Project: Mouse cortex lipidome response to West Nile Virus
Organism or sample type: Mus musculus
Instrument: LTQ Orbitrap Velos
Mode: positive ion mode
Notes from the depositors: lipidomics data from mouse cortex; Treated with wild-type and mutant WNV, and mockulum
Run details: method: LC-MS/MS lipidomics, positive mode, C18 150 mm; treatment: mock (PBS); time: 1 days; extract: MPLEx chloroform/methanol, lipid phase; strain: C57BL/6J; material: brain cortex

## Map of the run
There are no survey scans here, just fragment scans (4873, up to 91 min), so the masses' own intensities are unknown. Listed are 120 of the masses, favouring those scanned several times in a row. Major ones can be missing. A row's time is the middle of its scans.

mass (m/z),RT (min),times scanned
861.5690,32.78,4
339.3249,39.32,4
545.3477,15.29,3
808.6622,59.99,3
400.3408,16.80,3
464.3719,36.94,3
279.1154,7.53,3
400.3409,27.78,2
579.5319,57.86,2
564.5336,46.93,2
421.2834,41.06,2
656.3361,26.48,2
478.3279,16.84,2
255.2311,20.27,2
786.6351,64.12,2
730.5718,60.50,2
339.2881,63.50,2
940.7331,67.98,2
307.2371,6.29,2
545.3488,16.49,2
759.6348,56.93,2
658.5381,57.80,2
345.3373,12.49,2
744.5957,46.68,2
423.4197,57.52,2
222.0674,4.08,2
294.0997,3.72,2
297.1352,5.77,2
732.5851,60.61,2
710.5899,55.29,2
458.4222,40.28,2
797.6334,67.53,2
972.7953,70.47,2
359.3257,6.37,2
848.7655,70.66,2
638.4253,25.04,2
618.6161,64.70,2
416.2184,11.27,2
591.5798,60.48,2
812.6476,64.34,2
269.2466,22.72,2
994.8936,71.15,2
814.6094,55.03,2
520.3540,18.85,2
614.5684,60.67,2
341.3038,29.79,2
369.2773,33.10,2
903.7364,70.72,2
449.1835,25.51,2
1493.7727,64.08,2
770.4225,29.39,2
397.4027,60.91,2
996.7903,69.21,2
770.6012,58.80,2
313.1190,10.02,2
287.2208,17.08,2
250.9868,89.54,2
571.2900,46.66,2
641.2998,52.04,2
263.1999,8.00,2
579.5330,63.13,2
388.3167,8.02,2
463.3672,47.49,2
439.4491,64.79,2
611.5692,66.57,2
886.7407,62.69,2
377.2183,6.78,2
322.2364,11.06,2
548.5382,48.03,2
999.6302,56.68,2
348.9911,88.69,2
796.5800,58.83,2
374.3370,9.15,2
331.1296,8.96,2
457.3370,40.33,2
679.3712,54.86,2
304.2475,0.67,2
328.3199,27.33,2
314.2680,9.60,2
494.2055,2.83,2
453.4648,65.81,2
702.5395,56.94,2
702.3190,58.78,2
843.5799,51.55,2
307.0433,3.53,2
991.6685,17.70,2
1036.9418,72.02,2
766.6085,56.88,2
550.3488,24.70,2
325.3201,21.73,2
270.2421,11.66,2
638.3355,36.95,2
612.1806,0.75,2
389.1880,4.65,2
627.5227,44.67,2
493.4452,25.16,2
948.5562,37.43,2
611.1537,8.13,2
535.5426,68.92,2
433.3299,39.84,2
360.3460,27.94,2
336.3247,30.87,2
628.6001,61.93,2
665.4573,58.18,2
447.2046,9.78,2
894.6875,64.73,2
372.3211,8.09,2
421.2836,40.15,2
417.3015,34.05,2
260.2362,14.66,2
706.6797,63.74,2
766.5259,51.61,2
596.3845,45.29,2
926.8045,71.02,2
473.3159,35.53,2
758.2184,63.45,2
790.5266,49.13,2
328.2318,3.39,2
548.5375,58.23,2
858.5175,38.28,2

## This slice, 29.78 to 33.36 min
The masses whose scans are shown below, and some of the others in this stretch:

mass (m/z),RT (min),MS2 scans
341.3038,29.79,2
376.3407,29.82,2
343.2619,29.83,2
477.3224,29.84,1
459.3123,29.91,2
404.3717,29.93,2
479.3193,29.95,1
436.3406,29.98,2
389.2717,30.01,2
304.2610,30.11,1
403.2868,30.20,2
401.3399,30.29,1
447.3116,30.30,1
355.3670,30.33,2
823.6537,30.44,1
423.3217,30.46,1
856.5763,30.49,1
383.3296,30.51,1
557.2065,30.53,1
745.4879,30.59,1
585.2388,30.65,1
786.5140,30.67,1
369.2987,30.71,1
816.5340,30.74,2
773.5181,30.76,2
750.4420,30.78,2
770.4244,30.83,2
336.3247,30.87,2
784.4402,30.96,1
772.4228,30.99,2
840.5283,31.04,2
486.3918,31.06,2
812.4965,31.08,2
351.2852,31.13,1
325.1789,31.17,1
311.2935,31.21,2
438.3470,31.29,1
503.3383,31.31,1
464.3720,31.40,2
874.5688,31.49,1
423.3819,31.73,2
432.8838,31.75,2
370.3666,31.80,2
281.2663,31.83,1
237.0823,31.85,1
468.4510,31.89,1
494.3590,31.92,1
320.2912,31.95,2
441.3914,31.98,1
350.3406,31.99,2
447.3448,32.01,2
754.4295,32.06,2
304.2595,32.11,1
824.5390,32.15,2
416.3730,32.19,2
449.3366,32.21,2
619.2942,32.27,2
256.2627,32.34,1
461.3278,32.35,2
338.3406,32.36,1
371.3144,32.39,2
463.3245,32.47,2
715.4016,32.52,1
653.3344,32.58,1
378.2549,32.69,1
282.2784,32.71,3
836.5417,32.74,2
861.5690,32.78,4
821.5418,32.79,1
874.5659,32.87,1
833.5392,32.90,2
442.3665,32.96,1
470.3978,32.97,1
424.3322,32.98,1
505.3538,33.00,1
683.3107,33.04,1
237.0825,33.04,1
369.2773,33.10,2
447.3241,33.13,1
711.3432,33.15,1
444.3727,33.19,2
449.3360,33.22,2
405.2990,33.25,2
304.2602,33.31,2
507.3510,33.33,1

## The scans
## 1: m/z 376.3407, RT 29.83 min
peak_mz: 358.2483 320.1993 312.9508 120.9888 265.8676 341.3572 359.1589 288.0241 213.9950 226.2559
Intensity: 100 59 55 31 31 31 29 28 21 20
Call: Best ion formula, uncertain: C21H46NO4+. Much of the strong signal is not assigned to this ion.

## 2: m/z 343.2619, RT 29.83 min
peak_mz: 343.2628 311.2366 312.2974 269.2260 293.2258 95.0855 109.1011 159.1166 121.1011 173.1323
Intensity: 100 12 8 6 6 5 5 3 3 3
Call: A weak lead: FA 22:6 methyl ester, C23H34O2, [M+H]+. Confidence 0.59.
Fragment ions:
  m/z 95.0855 C7H11+
  m/z 109.1011 C8H13+
  m/z 121.1011 C9H13+
  m/z 159.1166 C12H15+
  m/z 173.1323 C13H17+
  m/z 269.2260 C20H29+ loss of C3H6O2
  m/z 293.2258 C22H29+
  m/z 311.2366 C22H31O+ loss of CH4O
  m/z 343.2628 C23H35O2+ precursor

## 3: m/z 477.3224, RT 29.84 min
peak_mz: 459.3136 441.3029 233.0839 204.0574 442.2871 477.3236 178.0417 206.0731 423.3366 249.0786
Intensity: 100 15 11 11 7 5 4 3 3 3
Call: Losses from the precursor: H2O to 459.3136, 2 H2O to 441.3029. Tentative formulas, best first: C28H46ClN2O2+, score 0.63. The first would be C28H45ClN2O2 as [M+H]+. If C28H46ClN2O2+: fragments: 459.3136 C28H44ClN2O+, 442.2871 C28H41ClNO+, 441.3029 C28H42ClN2+, 233.0839 C13H14ClN2+, 204.0574 C12H11ClN+, 178.0417 C10H9ClN+. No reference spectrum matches.

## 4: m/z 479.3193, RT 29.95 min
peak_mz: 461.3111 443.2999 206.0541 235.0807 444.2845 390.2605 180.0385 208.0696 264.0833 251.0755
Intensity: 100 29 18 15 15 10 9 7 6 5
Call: Losses from the precursor: H2O to 461.3111, H2O + NH3 to 444.2845, 2 H2O to 443.2999. Tentative formulas, best first: C23H44N4NaO5+, score 0.21. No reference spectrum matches.

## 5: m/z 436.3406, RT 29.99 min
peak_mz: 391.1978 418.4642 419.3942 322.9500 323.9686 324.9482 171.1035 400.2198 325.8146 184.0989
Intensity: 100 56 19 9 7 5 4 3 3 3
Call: Best ion formula, uncertain: C26H46NO4+. Much of the strong signal is not assigned to this ion.

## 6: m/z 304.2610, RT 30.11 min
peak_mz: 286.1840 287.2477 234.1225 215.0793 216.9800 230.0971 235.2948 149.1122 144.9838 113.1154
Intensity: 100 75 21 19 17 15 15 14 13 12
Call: Best ion formula, uncertain: C18H35NNaO+. Another ion of the same compound would help confirm this. Much of the strong signal is not assigned to this ion.

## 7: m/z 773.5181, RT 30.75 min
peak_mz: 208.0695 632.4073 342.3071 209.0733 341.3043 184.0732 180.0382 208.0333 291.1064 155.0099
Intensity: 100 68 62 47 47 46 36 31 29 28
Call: No confident formula. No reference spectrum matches.

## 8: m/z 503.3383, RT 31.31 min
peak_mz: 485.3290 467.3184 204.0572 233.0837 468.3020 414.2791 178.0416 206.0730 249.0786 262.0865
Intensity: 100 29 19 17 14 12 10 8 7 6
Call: Losses from the precursor: H2O to 485.3290, H2O + NH3 to 468.3020, 2 H2O to 467.3184. Tentative formulas, best first: C30H48ClN2O2+, score 0.47. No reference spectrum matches.

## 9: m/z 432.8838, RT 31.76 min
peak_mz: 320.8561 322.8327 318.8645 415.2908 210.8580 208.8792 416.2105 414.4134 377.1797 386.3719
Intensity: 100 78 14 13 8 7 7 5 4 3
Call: Likely inorganic or metal-containing ion. A better scan would help confirm this. Confidence 0.78.

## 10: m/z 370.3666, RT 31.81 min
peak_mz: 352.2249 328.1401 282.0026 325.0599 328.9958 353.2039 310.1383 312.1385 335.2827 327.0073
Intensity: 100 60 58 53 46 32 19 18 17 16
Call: Best ion formula, uncertain: C23H48NO2+. Much of the strong signal is not assigned to this ion.

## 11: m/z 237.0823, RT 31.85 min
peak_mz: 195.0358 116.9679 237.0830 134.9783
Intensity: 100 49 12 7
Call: Likely inorganic or metal-containing ion. Confidence 0.93.

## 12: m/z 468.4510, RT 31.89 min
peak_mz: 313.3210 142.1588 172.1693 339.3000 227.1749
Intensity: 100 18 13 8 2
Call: Best ion formula, uncertain: C28H58N3O2+. Confidence 0.62. Likely class: Carboxylic acids and derivatives.
Fragment ions:
  m/z 142.1588 C9H20N+
  m/z 172.1693 C10H22NO+
  m/z 313.3210 C19H41N2O+
  m/z 339.3000 C20H39N2O2+

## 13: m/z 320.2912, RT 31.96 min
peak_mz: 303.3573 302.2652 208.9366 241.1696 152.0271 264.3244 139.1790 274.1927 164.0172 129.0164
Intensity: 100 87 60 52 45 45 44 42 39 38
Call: Best ion formula, uncertain: C19H39NNaO+. Another ion of the same compound would help confirm this. Much of the strong signal is not assigned to this ion.

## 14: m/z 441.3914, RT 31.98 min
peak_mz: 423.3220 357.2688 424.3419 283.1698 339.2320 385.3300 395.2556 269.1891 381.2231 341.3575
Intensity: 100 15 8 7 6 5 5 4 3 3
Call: Best ion formula, uncertain: C27H53O4+. A better scan would help confirm this. Much of the strong signal is not assigned to this ion.

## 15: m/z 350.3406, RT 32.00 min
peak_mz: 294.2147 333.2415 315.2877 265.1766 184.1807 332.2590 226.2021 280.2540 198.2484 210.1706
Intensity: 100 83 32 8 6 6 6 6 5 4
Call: Composition C23H44NO+; not identified further. A better scan would help confirm this. Much of the strong signal is not assigned to this ion.

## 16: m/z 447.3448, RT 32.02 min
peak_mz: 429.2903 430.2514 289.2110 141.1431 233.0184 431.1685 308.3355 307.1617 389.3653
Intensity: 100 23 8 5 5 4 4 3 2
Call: Best ion formula, uncertain: C28H47O4+. A better scan would help confirm this. Much of the strong signal is not assigned to this ion.

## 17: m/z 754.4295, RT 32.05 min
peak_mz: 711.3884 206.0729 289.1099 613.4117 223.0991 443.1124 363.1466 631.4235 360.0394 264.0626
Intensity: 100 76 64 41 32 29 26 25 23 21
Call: Losses from the precursor: C2H8NO4P to 613.4117. No confident formula. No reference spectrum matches.

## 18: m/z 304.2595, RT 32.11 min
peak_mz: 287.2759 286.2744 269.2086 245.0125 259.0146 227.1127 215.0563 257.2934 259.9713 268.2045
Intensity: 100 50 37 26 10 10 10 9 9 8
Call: Composition C18H35NNaO+; not identified further. Another ion of the same compound would help confirm this. Much of the strong signal is not assigned to this ion.

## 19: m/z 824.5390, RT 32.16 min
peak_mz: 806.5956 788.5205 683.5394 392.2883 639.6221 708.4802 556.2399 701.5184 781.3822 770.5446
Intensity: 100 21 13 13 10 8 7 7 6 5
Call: Composition C45H79NO10P+; not identified further. A better scan would help confirm this. Much of the strong signal is not assigned to this ion.

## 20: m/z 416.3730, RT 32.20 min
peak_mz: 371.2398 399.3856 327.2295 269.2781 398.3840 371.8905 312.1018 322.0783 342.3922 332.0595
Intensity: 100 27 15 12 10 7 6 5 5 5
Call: Best ion formula, uncertain: C24H50NO4+. A better scan would help confirm this. Much of the strong signal is not assigned to this ion.

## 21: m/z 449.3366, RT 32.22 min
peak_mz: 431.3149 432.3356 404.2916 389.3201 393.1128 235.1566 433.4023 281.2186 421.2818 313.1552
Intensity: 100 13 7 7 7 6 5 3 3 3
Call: Best ion formula, uncertain: C26H45N2O4+. A better scan would help confirm this. Much of the strong signal is not assigned to this ion.

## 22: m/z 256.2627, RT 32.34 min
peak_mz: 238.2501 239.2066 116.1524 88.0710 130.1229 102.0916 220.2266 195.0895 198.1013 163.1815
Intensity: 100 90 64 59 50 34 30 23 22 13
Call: C16H34NO+; most likely C16H33NO as [M+H]+. No structure assigned.

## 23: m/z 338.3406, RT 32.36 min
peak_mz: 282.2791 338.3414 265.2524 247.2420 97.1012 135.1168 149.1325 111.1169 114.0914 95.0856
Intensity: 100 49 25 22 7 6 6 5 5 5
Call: C22H44NO+; most likely C22H43NO as [M+H]+. No structure assigned. Confidence 0.95.
Candidates for C22H43NO [M+H]+, with the chance of each:
  N-tert-butyloctadec-9-enamide, CCCCCCCCC=CCCCCCCCC(=O)NC(C)(C)C, p=0.12
  not listed, p=0.88
Fragment ions:
  m/z 95.0856 C7H11+
  m/z 97.1012 C7H13+
  m/z 111.1169 C8H15+
  m/z 114.0914 C6H12NO+
  m/z 135.1168 C10H15+
  m/z 149.1325 C11H17+
  m/z 265.2524 C18H33O+ loss of C4H11N
  m/z 282.2791 C18H36NO+ loss of C4H8
  m/z 338.3414 C22H44NO+ precursor

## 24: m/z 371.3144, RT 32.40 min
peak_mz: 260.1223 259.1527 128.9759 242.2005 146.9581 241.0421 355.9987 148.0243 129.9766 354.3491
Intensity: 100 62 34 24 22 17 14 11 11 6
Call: Composition C22H43O4+; not identified further. A better scan would help confirm this. Much of the strong signal is not assigned to this ion.

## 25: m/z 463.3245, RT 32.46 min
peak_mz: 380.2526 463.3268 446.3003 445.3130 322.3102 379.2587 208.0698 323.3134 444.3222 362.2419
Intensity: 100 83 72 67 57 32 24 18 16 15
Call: Losses from the precursor: NH3 to 446.3003. Tentative formulas, best first: C23H44N4NaO4+, score 0.38. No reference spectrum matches.

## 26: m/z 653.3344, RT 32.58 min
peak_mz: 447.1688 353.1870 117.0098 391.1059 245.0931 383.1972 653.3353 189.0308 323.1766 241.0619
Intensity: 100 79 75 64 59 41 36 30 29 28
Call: Best ion formula, uncertain: C34H55O8P2+. Confidence 0.57.
Fragment ions:
  m/z 189.0308 C7H10O4P+
  m/z 241.0619 C11H14O4P+
  m/z 245.0931 C11H18O4P+
  m/z 323.1766 C18H28O3P+
  m/z 353.1870 C19H30O4P+
  m/z 383.1972 C20H32O5P+
  m/z 391.1059 C16H25O7P2+
  m/z 447.1688 C20H33O7P2+
  m/z 653.3353 C34H55O8P2+ precursor

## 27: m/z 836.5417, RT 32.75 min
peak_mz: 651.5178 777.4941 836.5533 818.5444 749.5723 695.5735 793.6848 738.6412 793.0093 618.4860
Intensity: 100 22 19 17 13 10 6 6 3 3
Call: A weak lead: PS 40:6, C46H78NO10P, [M+H]+. A better scan would help confirm this. Confidence 0.69.
Fragment ions:
  m/z 651.5178 C39H71O7+
  m/z 777.4941 C43H72NO9P+•

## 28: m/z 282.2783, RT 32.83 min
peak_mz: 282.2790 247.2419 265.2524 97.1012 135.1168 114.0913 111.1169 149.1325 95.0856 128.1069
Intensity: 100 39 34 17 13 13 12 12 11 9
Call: A weak lead: FA 18:1 amide, C18H35NO, [M+H]+. Confidence 0.53.
Fragment ions:
  m/z 95.0856 C7H11+
  m/z 97.1012 C7H13+
  m/z 111.1169 C8H15+
  m/z 114.0913 C6H12NO+
  m/z 128.1069 C7H14NO+
  m/z 135.1168 C10H15+
  m/z 149.1325 C11H17+
  m/z 247.2419 C18H31+ loss of H2O + NH3
  m/z 265.2524 C18H33O+ loss of NH3
  m/z 282.2790 C18H36NO+ precursor

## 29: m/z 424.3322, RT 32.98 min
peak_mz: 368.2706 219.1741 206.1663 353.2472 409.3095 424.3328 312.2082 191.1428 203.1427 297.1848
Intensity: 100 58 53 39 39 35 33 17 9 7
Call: Losses from the precursor: C4H8 to 368.2706. Tentative formulas, best first: C25H47NO2P+, score 0.17; C27H42N3O+, score 0.15. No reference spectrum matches.

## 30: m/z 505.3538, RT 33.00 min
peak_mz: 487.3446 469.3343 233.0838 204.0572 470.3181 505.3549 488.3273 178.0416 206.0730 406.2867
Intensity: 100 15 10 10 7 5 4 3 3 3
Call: Losses from the precursor: H2O to 487.3446, 2 H2O to 469.3343. Tentative formulas, best first: C30H50ClN2O2+, score 0.20; C31H45N4O2+, score 0.19. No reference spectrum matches.

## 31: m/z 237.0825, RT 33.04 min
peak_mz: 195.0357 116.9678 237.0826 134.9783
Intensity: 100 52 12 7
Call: Likely inorganic or metal-containing ion. Confidence 0.93.

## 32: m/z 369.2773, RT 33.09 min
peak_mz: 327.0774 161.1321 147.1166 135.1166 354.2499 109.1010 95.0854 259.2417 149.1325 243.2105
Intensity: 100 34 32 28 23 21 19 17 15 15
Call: Best ion formula, uncertain: C25H37O2+. A better scan would help confirm this. Confidence 0.81.
Candidates for C25H36O2 [M+H]+, with the chance of each:
  Variecolin, C=C(C)C1CCC2(C)CCC3(C)CC4C(C)CC(=O)C4C(C=O)=CCC3C12, p=0.18
  not listed, p=0.82
Fragment ions:
  m/z 95.0854 C7H11+
  m/z 109.1010 C8H13+
  m/z 135.1166 C10H15+
  m/z 147.1166 C11H15+
  m/z 149.1325 C11H17+
  m/z 161.1321 C12H17+
  m/z 243.2105 C18H27+
  m/z 259.2417 C19H31+

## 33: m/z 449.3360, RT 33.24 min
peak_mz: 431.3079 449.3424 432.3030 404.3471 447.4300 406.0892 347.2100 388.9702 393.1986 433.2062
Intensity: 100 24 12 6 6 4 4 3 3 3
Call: Best ion formula, uncertain: C26H45N2O4+. A better scan would help confirm this. Much of the strong signal is not assigned to this ion.

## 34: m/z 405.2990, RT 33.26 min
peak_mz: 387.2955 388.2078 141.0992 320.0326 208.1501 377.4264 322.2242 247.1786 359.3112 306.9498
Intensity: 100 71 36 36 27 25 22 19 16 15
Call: Best ion formula, uncertain: C25H41O4+. A better scan would help confirm this. Much of the strong signal is not assigned to this ion.

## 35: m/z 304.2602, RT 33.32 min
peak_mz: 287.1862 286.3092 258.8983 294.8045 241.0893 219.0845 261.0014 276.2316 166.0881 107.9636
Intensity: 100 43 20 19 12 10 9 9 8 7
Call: Best ion formula, uncertain: C18H35NNaO+. Another ion of the same compound would help confirm this. Much of the strong signal is not assigned to this ion.

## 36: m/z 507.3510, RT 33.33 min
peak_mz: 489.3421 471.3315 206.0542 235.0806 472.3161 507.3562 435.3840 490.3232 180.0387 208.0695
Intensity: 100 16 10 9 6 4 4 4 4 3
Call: Losses from the precursor: H2O to 489.3421, 2 H2O to 471.3315. Tentative formulas, best first: C25H48N4NaO5+, score 0.09. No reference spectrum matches.

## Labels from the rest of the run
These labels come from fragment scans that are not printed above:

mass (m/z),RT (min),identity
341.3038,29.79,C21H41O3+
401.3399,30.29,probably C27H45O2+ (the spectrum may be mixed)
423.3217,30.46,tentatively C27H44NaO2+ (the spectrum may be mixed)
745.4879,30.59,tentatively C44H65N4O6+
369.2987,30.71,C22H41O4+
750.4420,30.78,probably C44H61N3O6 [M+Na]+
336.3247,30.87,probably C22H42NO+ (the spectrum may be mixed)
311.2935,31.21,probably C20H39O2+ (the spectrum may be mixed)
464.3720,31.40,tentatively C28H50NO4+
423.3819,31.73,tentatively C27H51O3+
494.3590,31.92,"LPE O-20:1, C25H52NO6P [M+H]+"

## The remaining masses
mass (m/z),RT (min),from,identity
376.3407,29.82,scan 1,tentatively C21H46NO4+ (the spectrum may be mixed)
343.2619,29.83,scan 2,"tentatively FA 22:6 methyl ester, C23H34O2 [M+H]+"
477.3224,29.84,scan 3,unassigned
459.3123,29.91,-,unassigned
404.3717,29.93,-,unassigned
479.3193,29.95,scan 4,unassigned
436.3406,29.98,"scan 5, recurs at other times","tentatively C26H46NO4+ (the spectrum may be mixed) (perhaps background, or a peak's tail)"
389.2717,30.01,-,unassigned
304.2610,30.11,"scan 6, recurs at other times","tentatively C18H35NNaO+ (the spectrum may be mixed) (perhaps background, or a peak's tail)"
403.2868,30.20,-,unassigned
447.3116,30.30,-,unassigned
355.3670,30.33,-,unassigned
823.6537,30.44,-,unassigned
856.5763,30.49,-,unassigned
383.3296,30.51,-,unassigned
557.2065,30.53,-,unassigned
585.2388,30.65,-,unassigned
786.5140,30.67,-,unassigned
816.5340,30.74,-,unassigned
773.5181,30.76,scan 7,unassigned
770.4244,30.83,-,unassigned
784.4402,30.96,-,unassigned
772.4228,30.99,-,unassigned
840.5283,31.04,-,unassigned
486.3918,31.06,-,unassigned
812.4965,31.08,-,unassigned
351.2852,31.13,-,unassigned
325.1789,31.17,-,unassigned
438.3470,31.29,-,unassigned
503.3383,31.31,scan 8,unassigned
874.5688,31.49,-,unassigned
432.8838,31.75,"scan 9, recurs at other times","probably an inorganic or metal-containing ion (perhaps background, or a peak's tail)"
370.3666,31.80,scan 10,tentatively C23H48NO2+ (the spectrum may be mixed)
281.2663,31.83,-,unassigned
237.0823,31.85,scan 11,probably an inorganic or metal-containing ion
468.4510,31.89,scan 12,tentatively C28H58N3O2+
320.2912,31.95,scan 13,tentatively C19H39NNaO+ (the spectrum may be mixed)
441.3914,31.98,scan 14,tentatively C27H53O4+ (the spectrum may be mixed)
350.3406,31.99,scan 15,probably C23H44NO+ (the spectrum may be mixed)
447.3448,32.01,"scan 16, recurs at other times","tentatively C28H47O4+ (the spectrum may be mixed) (perhaps background, or a peak's tail)"
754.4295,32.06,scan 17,unassigned
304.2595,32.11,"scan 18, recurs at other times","probably C18H35NNaO+ (the spectrum may be mixed) (perhaps background, or a peak's tail)"
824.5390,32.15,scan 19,probably C45H79NO10P+ (the spectrum may be mixed)
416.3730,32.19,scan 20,tentatively C24H50NO4+ (the spectrum may be mixed)
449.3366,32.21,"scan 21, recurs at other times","tentatively C26H45N2O4+ (the spectrum may be mixed) (perhaps background, or a peak's tail)"
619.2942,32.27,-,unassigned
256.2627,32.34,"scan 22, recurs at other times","probably C16H33NO [M+H]+ (perhaps background, or a peak's tail)"
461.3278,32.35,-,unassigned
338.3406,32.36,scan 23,probably C22H43NO [M+H]+
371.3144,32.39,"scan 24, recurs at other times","probably C22H43O4+ (the spectrum may be mixed) (perhaps background, or a peak's tail)"
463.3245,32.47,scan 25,unassigned
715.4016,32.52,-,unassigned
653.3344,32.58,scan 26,tentatively C34H55O8P2+
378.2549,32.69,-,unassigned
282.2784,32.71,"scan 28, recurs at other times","tentatively FA 18:1 amide, C18H35NO [M+H]+, usually a lab contaminant (perhaps background, or a peak's tail)"
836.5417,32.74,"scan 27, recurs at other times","tentatively PS 40:6, C46H78NO10P [M+H]+ (perhaps background, or a peak's tail)"
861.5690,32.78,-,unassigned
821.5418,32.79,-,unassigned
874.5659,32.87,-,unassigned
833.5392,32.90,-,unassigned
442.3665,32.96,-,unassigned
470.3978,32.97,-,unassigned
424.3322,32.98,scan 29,unassigned
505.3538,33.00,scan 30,unassigned
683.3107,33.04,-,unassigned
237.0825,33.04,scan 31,probably an inorganic or metal-containing ion
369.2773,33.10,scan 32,tentatively C25H37O2+
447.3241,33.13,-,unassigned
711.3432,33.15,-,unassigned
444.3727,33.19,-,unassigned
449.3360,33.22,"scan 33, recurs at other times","tentatively C26H45N2O4+ (the spectrum may be mixed) (perhaps background, or a peak's tail)"
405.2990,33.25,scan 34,tentatively C25H41O4+ (the spectrum may be mixed)
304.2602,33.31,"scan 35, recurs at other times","tentatively C18H35NNaO+ (the spectrum may be mixed) (perhaps background, or a peak's tail)"
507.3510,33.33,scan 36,unassigned